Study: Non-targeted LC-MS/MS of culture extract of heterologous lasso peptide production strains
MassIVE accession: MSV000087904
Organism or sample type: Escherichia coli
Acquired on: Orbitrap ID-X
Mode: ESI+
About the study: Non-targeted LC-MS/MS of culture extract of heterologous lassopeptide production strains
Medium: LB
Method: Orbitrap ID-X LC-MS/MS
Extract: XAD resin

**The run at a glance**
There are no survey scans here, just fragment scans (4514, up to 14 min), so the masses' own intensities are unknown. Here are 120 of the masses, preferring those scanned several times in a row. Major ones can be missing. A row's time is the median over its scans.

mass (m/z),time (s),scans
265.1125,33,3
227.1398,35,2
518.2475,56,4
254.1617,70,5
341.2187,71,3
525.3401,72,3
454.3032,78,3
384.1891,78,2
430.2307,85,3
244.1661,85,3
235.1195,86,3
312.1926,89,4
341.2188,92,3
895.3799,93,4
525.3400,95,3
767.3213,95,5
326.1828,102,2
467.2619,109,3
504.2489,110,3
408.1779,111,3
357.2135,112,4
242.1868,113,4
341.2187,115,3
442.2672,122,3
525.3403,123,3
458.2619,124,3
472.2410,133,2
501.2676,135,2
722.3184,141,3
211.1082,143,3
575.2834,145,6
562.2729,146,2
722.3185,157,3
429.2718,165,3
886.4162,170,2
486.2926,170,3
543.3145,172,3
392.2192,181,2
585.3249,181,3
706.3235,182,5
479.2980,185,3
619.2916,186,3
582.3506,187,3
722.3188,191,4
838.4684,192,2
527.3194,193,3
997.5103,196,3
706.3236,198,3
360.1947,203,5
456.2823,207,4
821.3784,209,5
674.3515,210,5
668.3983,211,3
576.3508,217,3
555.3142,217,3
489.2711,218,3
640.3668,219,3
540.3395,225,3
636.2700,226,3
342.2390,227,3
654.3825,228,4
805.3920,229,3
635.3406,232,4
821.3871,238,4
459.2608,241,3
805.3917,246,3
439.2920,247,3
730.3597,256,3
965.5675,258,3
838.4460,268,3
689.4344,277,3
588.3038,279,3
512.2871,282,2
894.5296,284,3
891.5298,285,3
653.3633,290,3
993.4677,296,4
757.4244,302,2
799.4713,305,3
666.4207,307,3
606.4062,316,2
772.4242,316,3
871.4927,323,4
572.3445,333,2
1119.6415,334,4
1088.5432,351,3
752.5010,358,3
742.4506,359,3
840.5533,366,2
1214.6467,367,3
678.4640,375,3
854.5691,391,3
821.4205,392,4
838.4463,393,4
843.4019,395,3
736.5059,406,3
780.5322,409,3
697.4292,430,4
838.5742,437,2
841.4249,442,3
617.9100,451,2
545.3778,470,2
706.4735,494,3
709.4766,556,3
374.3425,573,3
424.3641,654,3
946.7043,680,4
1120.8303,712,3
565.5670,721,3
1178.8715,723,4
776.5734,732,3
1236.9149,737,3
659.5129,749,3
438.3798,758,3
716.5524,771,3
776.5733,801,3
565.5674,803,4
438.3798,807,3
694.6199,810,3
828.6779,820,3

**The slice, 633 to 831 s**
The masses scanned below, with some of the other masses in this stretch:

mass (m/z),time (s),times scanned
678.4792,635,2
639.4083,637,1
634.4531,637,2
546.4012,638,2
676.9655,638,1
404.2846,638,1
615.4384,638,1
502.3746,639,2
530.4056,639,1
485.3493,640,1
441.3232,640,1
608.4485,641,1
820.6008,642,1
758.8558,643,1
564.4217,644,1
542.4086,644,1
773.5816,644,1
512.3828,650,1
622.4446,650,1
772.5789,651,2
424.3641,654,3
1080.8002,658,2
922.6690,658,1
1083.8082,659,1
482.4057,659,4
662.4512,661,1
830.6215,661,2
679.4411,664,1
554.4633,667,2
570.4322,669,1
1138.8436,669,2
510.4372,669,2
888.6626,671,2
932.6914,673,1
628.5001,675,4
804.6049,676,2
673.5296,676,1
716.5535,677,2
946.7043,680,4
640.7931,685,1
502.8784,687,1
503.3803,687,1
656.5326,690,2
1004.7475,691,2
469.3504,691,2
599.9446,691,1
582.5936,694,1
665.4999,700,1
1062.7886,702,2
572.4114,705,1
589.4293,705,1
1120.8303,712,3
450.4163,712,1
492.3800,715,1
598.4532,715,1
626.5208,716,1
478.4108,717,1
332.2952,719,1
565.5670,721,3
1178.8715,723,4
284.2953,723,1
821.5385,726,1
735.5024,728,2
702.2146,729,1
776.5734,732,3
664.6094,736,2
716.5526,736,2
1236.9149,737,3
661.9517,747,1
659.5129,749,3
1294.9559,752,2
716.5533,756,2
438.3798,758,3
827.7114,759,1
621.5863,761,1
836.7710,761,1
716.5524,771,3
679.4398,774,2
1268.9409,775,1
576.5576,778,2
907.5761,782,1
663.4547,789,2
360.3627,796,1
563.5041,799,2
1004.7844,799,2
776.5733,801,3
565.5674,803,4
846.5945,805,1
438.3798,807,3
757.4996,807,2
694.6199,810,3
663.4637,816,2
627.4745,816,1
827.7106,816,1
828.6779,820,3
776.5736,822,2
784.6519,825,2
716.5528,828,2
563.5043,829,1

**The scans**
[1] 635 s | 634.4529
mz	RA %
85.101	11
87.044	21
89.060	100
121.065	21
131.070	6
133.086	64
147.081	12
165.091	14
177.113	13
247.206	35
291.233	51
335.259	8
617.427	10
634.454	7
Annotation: Nonoxynol-9, C33H60O10, [M+NH4]+, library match (level 2). SMILES CCCCCCCCCc1ccc(OCCOCCOCCOCCOCCOCCOCCOCCOCCO)cc1.
Annotated peaks:
85.101: C6H13+ from *CCCCCC
87.044: C4H7O2+
89.060: C4H9O2+ from *CCOCCO
121.065: C8H9O+
131.070: C6H11O3+
133.086: C6H13O3+ from *CCOCCOCCO
147.081: C10H11O+
165.091: C10H13O2+
177.113: C8H17O4+ from *CCOCCOCCOCCO
247.206: C17H27O+ from *CCOc1ccc(CCCCCCCCC)cc1
291.233: C19H31O2+ from *CCOCCOc1ccc(CCCCCCCCC)cc1
335.259: C21H35O3+ from *CCOCCOCCOc1ccc(CCCCCCCCC)cc1
617.427: C33H61O10+ loss of NH3
634.454: precursor

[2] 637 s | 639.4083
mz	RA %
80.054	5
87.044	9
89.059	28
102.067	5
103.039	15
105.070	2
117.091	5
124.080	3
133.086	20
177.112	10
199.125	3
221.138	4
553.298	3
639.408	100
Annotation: Appears at about the same time as scan 1, and together they fit one molecule, C33H60O10, as [M+NH4]+ there and [M+Na]+ here. Tentatively Nonoxynol-9, CCCCCCCCCc1ccc(OCCOCCOCCOCCOCCOCCOCCOCCOCCO)cc1 (C33H60O10, [M+Na]+). This ion alone may not settle the call. (p = 0.50).
Annotated peaks:
87.044: C4H7O2+
89.059: C4H9O2+
103.039: C4H7O3+
105.070: C8H9+
117.091: C6H13O2+
133.086: C6H13O3+
177.112: C8H17O4+
221.138: C10H21O5+
553.298: C27H46NaO10+ loss of C6H14
639.408: precursor

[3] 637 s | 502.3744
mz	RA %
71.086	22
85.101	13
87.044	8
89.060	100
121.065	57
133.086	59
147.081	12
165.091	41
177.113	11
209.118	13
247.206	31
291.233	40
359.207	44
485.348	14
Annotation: Ion formula C27H52NO7+; adduct and structure open. (p = 1.00). Likely class: Benzene and substituted derivatives.
Annotated peaks:
71.086: C5H11+
85.101: C6H13+
87.044: C4H7O2+
121.065: C8H9O+
147.081: C10H11O+
165.091: C10H13O2+
209.118: C12H17O3+
247.206: C17H27O+
359.207: C18H31O7+
485.348: C27H49O7+ loss of NH3

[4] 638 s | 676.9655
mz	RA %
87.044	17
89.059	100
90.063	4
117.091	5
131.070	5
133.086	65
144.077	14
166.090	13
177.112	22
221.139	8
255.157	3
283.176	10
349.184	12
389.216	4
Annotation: By mass alone: 144.077 C5H10N3O2+, 133.086 C6H13O3+, 89.059 C4H9O2+, 87.044 C4H7O2+. Formula: undetermined. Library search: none.

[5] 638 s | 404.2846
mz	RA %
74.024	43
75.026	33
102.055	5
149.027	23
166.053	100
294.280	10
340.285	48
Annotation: Likely formula C21H41NO4S ([M+H]+, ion C21H42NO4S+). (p = 0.98). Likely class: Carboxylic acids and derivatives.
Annotated peaks:
74.024: C2H4NO2+
75.026: C3H7S+
102.055: C4H8NO2+
149.027: C5H9O3S+
166.053: C5H12NO3S+
294.280: C19H36NO+
340.285: C20H38NO3+ loss of CH4OS
Structure candidates for C21H41NO4S [M+H]+, most likely first:
2-(hexadecanoylamino)-4-methylsulfinylbutanoic acid, CCCCCCCCCCCCCCCC(=O)NC(CCS(C)=O)C(=O)O (in silico): 16%
none of these: 84%

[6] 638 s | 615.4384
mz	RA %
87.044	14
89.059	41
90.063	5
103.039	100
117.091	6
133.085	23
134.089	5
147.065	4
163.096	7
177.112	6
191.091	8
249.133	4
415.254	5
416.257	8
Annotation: By mass alone: 103.039 C4H7O3+, 89.059 C4H9O2+, 87.044 C4H7O2+. Formula: undetermined. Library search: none.

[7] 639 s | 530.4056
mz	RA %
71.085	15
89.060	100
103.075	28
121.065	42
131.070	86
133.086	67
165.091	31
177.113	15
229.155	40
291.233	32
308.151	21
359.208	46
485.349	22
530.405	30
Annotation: Likely formula C29H52O7 ([M+NH4]+, ion C29H56NO7+). (p = 0.92).
Annotated peaks:
71.085: C5H11+
103.075: C5H11O2+
121.065: C8H9O+
131.070: C6H11O3+
165.091: C10H13O2+
291.233: C19H31O2+
359.208: C18H31O7+
485.349: C27H49O7+ loss of C2H7N
530.405: precursor

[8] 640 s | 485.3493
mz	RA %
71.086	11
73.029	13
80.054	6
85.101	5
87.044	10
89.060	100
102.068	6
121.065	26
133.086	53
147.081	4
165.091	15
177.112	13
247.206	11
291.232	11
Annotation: [M+H]+ of C27H48O7; a weak lead is CCCCCCCCCc1ccc(OCCOCCOCCOCCOCCOCCO)cc1 or something close to it. (p = 0.52).
Annotated peaks:
71.086: C5H11+
73.029: C3H5O2+
85.101: C6H13+
87.044: C4H7O2+
121.065: C8H9O+
147.081: C10H11O+
165.091: C10H13O2+
247.206: C17H27O+
291.232: C19H31O2+
Structure candidates for C27H48O7 [M+H]+, most likely first:
CCCCCCCCCc1ccc(OCCOCCOCCOCCOCCOCCO)cc1: 32%
CCCCCCC(C)(C)c1ccc(OCCOCCOCCOCCOCCOCCO)cc1: 12%
CCC(C)CCC(CC)c1ccc(OCCOCCOCCOCCOCCOCCO)cc1: 4%
none of these: 52%

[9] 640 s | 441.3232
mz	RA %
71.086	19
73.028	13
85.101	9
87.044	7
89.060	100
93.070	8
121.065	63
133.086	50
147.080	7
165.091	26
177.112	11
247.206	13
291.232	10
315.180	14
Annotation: [M+H]+ of C25H44O6; a weak lead is CCCCCCCCCc1ccc(OCCOCCOCCOCCOCCO)cc1 or something close to it. (p = 0.52).
Annotated peaks:
71.086: C5H11+
73.028: C3H5O2+
85.101: C6H13+
87.044: C4H7O2+
93.070: C7H9+
121.065: C8H9O+
147.080: C10H11O+
165.091: C10H13O2+
247.206: C17H27O+
291.232: C19H31O2+
315.180: C16H27O6+
Structure candidates for C25H44O6 [M+H]+, most likely first:
CCCCCCCCCc1ccc(OCCOCCOCCOCCOCCO)cc1: 28%
CCCCCCC(C)(C)c1ccc(OCCOCCOCCOCCOCCO)cc1: 14%
none of these: 58%

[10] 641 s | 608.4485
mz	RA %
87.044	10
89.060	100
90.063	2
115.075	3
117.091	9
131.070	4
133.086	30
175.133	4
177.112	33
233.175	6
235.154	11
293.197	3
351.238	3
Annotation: By mass alone: 133.086 C6H13O3+, 117.091 C6H13O2+, 89.060 C4H9O2+, 87.044 C4H7O2+. Ranked ion formulas (unconfirmed): C30H62N3O9+ 0.49. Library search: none.

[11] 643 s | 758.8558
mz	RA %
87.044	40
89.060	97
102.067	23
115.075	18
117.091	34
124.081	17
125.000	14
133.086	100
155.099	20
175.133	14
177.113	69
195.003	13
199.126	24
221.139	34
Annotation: By mass alone: 133.086 C6H13O3+, 117.091 C6H13O2+, 115.075 C6H11O2+, 89.060 C4H9O2+, 87.044 C4H7O2+. Formula: undetermined. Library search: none.

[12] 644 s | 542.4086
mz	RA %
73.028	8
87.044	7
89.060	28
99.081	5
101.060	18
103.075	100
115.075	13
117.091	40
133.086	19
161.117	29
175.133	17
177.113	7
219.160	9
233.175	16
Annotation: By mass alone: 161.117 C8H17O3+, 133.086 C6H13O3+, 117.091 C6H13O2+, 115.075 C6H11O2+, 103.075 C5H11O2+, 101.060 C5H9O2+, 89.060 C4H9O2+, 87.044 C4H7O2+, 73.028 C3H5O2+. Ranked ion formulas (unconfirmed): C30H56NO7+ 0.30. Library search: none.

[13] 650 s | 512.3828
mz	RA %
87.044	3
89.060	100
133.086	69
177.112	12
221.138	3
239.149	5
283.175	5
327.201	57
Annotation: By mass alone: 133.086 C6H13O3+, 89.060 C4H9O2+. Formula: undetermined. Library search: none.

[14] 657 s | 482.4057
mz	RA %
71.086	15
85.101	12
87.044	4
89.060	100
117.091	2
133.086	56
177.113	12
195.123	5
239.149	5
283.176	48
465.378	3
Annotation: Likely formula C25H52O7 ([M+NH4]+, ion C25H56NO7+). (p = 0.91).
Annotated peaks:
71.086: C5H11+
85.101: C6H13+
195.123: C8H19O5+
239.149: C10H23O6+
283.176: C12H27O7+
Structure candidates for C25H52O7 [M+NH4]+, most likely first:
CCCCCCCCCCCCCOCCOCCOCCOCCOCCOCCO: 28%
CCCCCCCCCCCC(C)OCCOCCOCCOCCOCCOCCO (in silico): 6%
none of these: 66%

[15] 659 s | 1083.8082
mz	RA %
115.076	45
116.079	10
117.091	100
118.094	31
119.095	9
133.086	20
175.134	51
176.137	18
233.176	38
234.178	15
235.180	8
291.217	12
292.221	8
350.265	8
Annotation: By mass alone: 133.086 C6H13O3+, 117.091 C6H13O2+, 115.076 C6H11O2+. Formula: undetermined. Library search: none.

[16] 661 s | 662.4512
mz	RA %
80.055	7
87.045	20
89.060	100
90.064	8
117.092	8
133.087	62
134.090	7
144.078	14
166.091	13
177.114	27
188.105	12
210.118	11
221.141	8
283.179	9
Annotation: By mass alone: 117.092 C6H13O2+, 89.060 C4H9O2+, 87.045 C4H7O2+. Formula: undetermined. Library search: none.

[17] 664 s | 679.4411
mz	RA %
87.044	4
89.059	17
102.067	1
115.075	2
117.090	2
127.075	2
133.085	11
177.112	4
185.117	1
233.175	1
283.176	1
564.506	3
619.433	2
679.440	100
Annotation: Best ion formula, uncertain: C33H68KO11+. This ion alone may not settle the call. (p = 0.54).
Annotated peaks:
87.044: C4H7O2+
89.059: C4H9O2+
115.075: C6H11O2+
117.090: C6H13O2+
127.075: C7H11O2+
133.085: C6H13O3+
177.112: C8H17O4+
185.117: C10H17O3+
233.175: C12H25O4+
283.176: C12H27O7+
679.440: precursor

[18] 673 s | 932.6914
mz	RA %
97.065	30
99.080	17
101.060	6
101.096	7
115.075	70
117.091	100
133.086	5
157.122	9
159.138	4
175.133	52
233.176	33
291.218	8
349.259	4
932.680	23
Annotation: By mass alone: 157.122 C9H17O2+, 133.086 C6H13O3+, 117.091 C6H13O2+, 115.075 C6H11O2+, 101.060 C5H9O2+, 99.080 C6H11O+, 97.065 C6H9O+. Formula: undetermined. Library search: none.

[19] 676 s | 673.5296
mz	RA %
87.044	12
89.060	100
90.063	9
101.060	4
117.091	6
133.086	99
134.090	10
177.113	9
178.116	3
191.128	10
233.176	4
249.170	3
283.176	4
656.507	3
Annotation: Likely formula C34H70O11 ([M+NH4]+, ion C34H74NO11+). The selected precursor is its M+1 isotope peak. (p = 0.84)

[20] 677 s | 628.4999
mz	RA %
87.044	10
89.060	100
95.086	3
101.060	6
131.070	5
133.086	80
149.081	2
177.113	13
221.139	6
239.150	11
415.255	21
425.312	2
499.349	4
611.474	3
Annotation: Likely formula C32H66O10 ([M+NH4]+, ion C32H70NO10+). (p = 0.91). Likely class: Organooxygen compounds.
Annotated peaks:
87.044: C4H7O2+
89.060: C4H9O2+
101.060: C5H9O2+
131.070: C6H11O3+
133.086: C6H13O3+
177.113: C8H17O4+
221.139: C10H21O5+
239.150: C10H23O6+
415.255: C18H39O10+
499.349: C24H51O10+
Structure candidates for C32H66O10 [M+NH4]+, most likely first:
CCCCCCCCCCCCCCOCCOCCOCCOCCOCCOCCOCCOCCOCCO: 50%
none of these: 50%

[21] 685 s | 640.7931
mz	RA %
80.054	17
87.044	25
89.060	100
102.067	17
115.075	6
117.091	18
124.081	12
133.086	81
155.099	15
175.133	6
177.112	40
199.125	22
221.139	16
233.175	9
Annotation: By mass alone: 133.086 C6H13O3+, 117.091 C6H13O2+, 115.075 C6H11O2+, 89.060 C4H9O2+, 87.044 C4H7O2+. Formula: undetermined. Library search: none.

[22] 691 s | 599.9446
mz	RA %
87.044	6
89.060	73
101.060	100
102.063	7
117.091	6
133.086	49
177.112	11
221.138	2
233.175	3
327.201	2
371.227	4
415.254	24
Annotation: By mass alone: 133.086 C6H13O3+, 117.091 C6H13O2+, 101.060 C5H9O2+, 89.060 C4H9O2+, 87.044 C4H7O2+. Formula: undetermined. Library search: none.

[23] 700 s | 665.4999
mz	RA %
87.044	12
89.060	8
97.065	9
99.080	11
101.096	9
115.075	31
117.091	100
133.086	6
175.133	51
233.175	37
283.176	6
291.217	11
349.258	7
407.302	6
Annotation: Ranked ion formulas (unconfirmed): C39H69O8+ 0.84. The first would be C39H68O8 as [M+H]+. If C39H69O8+: assigned ions: 407.302 C21H43O7+, 349.258 C18H37O6+, 291.217 C15H31O5+, 283.176 C12H27O7+, 233.175 C12H25O4+, 175.133 C9H19O3+, 117.091 C6H13O2+, 115.075 C6H11O2+, 101.096 C6H13O+, 99.080 C6H11O+, 97.065 C6H9O+, 87.044 C4H7O2+. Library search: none.

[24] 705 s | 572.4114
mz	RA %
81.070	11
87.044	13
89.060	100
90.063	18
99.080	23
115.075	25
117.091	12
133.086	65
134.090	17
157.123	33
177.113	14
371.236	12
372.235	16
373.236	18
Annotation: By mass alone: 157.123 C9H17O2+, 133.086 C6H13O3+, 117.091 C6H13O2+, 115.075 C6H11O2+, 99.080 C6H11O+, 89.060 C4H9O2+, 87.044 C4H7O2+, 81.070 C6H9+. Formula: undetermined. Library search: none.

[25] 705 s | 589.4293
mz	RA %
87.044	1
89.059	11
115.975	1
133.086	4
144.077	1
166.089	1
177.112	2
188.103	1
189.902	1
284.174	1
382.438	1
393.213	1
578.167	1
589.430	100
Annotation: [M+Na]+ of C30H62O9; a weak lead is CCCCCCCCCCCCCCOCCOCCOCCOCCOCCOCCOCCOCCO or something close to it. This ion alone may not settle the call. (p = 0.55).
Annotated peaks:
87.044: C4H7O2+
89.059: C4H9O2+
133.086: C6H13O3+
177.112: C8H17O4+
589.430: precursor

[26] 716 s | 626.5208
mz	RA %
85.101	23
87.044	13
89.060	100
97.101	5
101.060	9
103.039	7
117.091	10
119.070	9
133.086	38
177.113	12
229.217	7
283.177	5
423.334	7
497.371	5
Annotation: Likely formula C33H68O9 ([M+NH4]+, ion C33H72NO9+). (p = 0.93).
Annotated peaks:
85.101: C6H13+
87.044: C4H7O2+
97.101: C7H13+
101.060: C5H9O2+
103.039: C4H7O3+
117.091: C6H13O2+
119.070: C5H11O3+
229.217: C14H29O2+
497.371: C25H53O9+

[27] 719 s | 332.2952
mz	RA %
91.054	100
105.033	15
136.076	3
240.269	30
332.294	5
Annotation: Ion formula C22H38NO+; adduct and structure open. (p = 0.98).
Annotated peaks:
91.054: C7H7+
105.033: C7H5O+
240.269: C16H34N+ loss of C6H4O
332.294: precursor
Structure candidates for C22H37NO [M+H]+, most likely first:
2-phenyl-N-tetradecylacetamide, CCCCCCCCCCCCCCNC(=O)Cc1ccccc1: 20%
N-Benzylpentadecanamide, CCCCCCCCCCCCCCC(=O)NCc1ccccc1: 5%
N-pentadecylbenzamide, CCCCCCCCCCCCCCCNC(=O)c1ccccc1: 4%
none of these: 71%

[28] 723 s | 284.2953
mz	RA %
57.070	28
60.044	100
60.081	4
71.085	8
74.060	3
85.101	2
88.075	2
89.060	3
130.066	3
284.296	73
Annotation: Ion formula C18H38NO+; adduct and structure open. Possibly formed in the source. (p = 1.00).
Annotated peaks:
57.070: C4H9+
60.044: C2H6NO+
71.085: C5H11+
284.296: precursor

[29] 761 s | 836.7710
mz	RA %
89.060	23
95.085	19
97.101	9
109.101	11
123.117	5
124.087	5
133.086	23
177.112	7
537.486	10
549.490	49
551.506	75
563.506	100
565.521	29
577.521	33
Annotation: Lipid: TG 49:1 (C52H98O6, [M+NH4]+).
Annotated peaks:
95.085: C7H11+
97.101: C7H13+
109.101: C8H13+
123.117: C9H15+
549.490: C35H65O4+
563.506: C36H67O4+
565.521: C36H69O4+
577.521: C37H69O4+

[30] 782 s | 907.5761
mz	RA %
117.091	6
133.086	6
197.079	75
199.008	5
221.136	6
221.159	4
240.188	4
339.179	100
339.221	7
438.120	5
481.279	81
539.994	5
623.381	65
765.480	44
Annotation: By mass alone: 133.086 C6H13O3+, 117.091 C6H13O2+. Formula: undetermined. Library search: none.

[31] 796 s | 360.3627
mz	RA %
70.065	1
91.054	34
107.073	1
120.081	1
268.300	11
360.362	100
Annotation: Ion formula C25H46N+; adduct and structure open. (p = 1.00). Likely class: Benzene and substituted derivatives.
Annotated peaks:
91.054: C7H7+
268.300: C18H38N+ loss of C7H8
360.362: precursor

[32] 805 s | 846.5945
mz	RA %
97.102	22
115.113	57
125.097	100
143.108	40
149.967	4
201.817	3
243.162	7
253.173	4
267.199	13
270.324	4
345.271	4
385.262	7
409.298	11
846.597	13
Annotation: By mass alone: 115.113 C7H15O+, 97.102 C7H13+. Formula: undetermined. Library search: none.

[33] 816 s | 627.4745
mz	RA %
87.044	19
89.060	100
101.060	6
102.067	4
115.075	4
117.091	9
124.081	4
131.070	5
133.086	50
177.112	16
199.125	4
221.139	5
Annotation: By mass alone: 133.086 C6H13O3+, 117.091 C6H13O2+, 101.060 C5H9O2+, 89.060 C4H9O2+, 87.044 C4H7O2+. Formula: undetermined. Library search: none.

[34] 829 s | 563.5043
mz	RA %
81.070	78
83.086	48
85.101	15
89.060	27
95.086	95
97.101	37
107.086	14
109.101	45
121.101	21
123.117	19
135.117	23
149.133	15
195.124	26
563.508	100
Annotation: By mass alone: 149.133 C11H17+, 135.117 C10H15+, 123.117 C9H15+, 121.101 C9H13+, 109.101 C8H13+, 107.086 C8H11+, 97.101 C7H13+, 95.086 C7H11+, 89.060 C4H9O2+, 85.101 C6H13+, 83.086 C6H11+, 81.070 C6H9+. Formula: undetermined. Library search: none.

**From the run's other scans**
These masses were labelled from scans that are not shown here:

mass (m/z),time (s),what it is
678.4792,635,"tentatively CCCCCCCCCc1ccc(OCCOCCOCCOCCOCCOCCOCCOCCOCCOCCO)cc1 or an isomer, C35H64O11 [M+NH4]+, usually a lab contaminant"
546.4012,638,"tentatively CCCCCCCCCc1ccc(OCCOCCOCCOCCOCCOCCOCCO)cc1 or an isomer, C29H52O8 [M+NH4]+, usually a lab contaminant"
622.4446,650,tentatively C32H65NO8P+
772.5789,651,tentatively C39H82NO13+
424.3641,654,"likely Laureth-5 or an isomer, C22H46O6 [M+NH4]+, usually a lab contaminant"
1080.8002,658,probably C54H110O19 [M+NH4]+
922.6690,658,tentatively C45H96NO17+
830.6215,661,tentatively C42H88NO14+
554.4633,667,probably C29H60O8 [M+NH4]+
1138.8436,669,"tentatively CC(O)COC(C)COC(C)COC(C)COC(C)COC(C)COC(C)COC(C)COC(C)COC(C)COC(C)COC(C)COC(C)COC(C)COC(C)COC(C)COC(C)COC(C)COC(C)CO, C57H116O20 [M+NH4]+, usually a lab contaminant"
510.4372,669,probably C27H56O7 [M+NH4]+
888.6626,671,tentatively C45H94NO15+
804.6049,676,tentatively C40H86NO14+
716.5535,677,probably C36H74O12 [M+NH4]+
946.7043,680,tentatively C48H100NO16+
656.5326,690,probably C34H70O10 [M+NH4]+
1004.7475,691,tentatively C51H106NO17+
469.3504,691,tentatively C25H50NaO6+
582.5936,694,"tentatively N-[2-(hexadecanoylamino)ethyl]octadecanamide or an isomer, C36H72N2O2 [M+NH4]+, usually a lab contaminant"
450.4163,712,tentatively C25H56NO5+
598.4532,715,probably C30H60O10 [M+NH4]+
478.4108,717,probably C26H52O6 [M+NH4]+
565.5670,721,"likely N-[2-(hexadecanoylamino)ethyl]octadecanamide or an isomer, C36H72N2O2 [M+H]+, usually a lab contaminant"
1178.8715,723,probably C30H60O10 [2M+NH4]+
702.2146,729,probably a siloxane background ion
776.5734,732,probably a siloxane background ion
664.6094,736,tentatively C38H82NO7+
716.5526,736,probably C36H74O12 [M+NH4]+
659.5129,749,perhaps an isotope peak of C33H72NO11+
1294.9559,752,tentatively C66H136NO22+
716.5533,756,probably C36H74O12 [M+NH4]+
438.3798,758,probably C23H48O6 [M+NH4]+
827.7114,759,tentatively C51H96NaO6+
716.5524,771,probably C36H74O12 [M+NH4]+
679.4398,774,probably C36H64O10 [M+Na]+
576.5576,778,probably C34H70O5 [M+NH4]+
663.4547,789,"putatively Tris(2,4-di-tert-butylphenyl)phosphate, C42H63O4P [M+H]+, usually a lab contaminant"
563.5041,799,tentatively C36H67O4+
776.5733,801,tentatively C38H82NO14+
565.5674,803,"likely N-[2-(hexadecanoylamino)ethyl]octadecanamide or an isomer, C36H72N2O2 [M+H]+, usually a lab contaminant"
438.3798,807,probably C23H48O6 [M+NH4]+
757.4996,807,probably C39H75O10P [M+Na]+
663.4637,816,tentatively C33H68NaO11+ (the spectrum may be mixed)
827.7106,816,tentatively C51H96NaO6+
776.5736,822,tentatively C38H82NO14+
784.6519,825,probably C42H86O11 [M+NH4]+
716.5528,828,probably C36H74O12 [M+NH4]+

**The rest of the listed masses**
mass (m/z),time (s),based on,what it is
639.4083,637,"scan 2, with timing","probably [M+Na]+ of the molecule that gives 634.4531 (putatively Nonoxynol-9), usually a lab contaminant"
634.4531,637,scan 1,"putatively Nonoxynol-9, C33H60O10 [M+NH4]+, usually a lab contaminant"
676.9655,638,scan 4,unknown
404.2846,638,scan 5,probably C21H41NO4S [M+H]+
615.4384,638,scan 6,unknown
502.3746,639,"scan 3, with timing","probably [M+NH4]+ of the molecule that gives 485.3493 (tentatively CCCCCCCCCc1ccc(OCCOCCOCCOCCOCCOCCO)cc1 or an isomer), usually a lab contaminant"
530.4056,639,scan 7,probably C29H52O7 [M+NH4]+
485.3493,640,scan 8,"tentatively CCCCCCCCCc1ccc(OCCOCCOCCOCCOCCOCCO)cc1 or an isomer, C27H48O7 [M+H]+, usually a lab contaminant"
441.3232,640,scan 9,"tentatively CCCCCCCCCc1ccc(OCCOCCOCCOCCOCCO)cc1 or an isomer, C25H44O6 [M+H]+, usually a lab contaminant"
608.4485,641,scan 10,unknown
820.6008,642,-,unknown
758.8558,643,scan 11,unknown
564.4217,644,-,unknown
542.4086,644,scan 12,unknown
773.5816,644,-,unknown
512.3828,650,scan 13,unknown
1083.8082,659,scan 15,unknown
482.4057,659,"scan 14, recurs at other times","probably C25H52O7 [M+NH4]+ (perhaps background, or a peak's tail)"
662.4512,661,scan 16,unknown
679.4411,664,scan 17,tentatively C33H68KO11+
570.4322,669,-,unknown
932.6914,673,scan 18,unknown
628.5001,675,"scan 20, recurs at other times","probably C32H66O10 [M+NH4]+ (perhaps background, or a peak's tail)"
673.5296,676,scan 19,perhaps an isotope peak of C34H74NO11+
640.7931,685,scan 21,unknown
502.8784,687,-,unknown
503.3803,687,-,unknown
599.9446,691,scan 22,unknown
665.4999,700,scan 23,unknown
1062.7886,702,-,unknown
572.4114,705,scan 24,unknown
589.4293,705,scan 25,"tentatively CCCCCCCCCCCCCCOCCOCCOCCOCCOCCOCCOCCOCCO or an isomer, C30H62O9 [M+Na]+, usually a lab contaminant"
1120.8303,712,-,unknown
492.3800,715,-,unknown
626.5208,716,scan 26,probably C33H68O9 [M+NH4]+
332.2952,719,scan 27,C22H38NO+
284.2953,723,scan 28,C18H38NO+
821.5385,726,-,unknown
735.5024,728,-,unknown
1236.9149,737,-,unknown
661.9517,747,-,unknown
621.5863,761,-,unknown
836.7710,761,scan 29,"TG 49:1, C52H98O6 [M+NH4]+"
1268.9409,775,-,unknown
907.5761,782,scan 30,unknown
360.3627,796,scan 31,C25H46N+
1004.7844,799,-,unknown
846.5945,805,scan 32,unknown
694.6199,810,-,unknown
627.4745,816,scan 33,unknown
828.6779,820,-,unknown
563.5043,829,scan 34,unknown

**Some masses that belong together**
- At 637 s, 2 masses probably come from one molecule, putatively Nonoxynol-9 (C33H60O10), usually a lab contaminant: 634.4531 [M+NH4]+ and 639.4083 [M+Na]+.
- At 640 s, 2 masses probably come from one molecule, tentatively CCCCCCCCCc1ccc(OCCOCCOCCOCCOCCOCCO)cc1 or an isomer (C27H48O7), usually a lab contaminant: 485.3493 [M+H]+ and 502.3746 [M+NH4]+.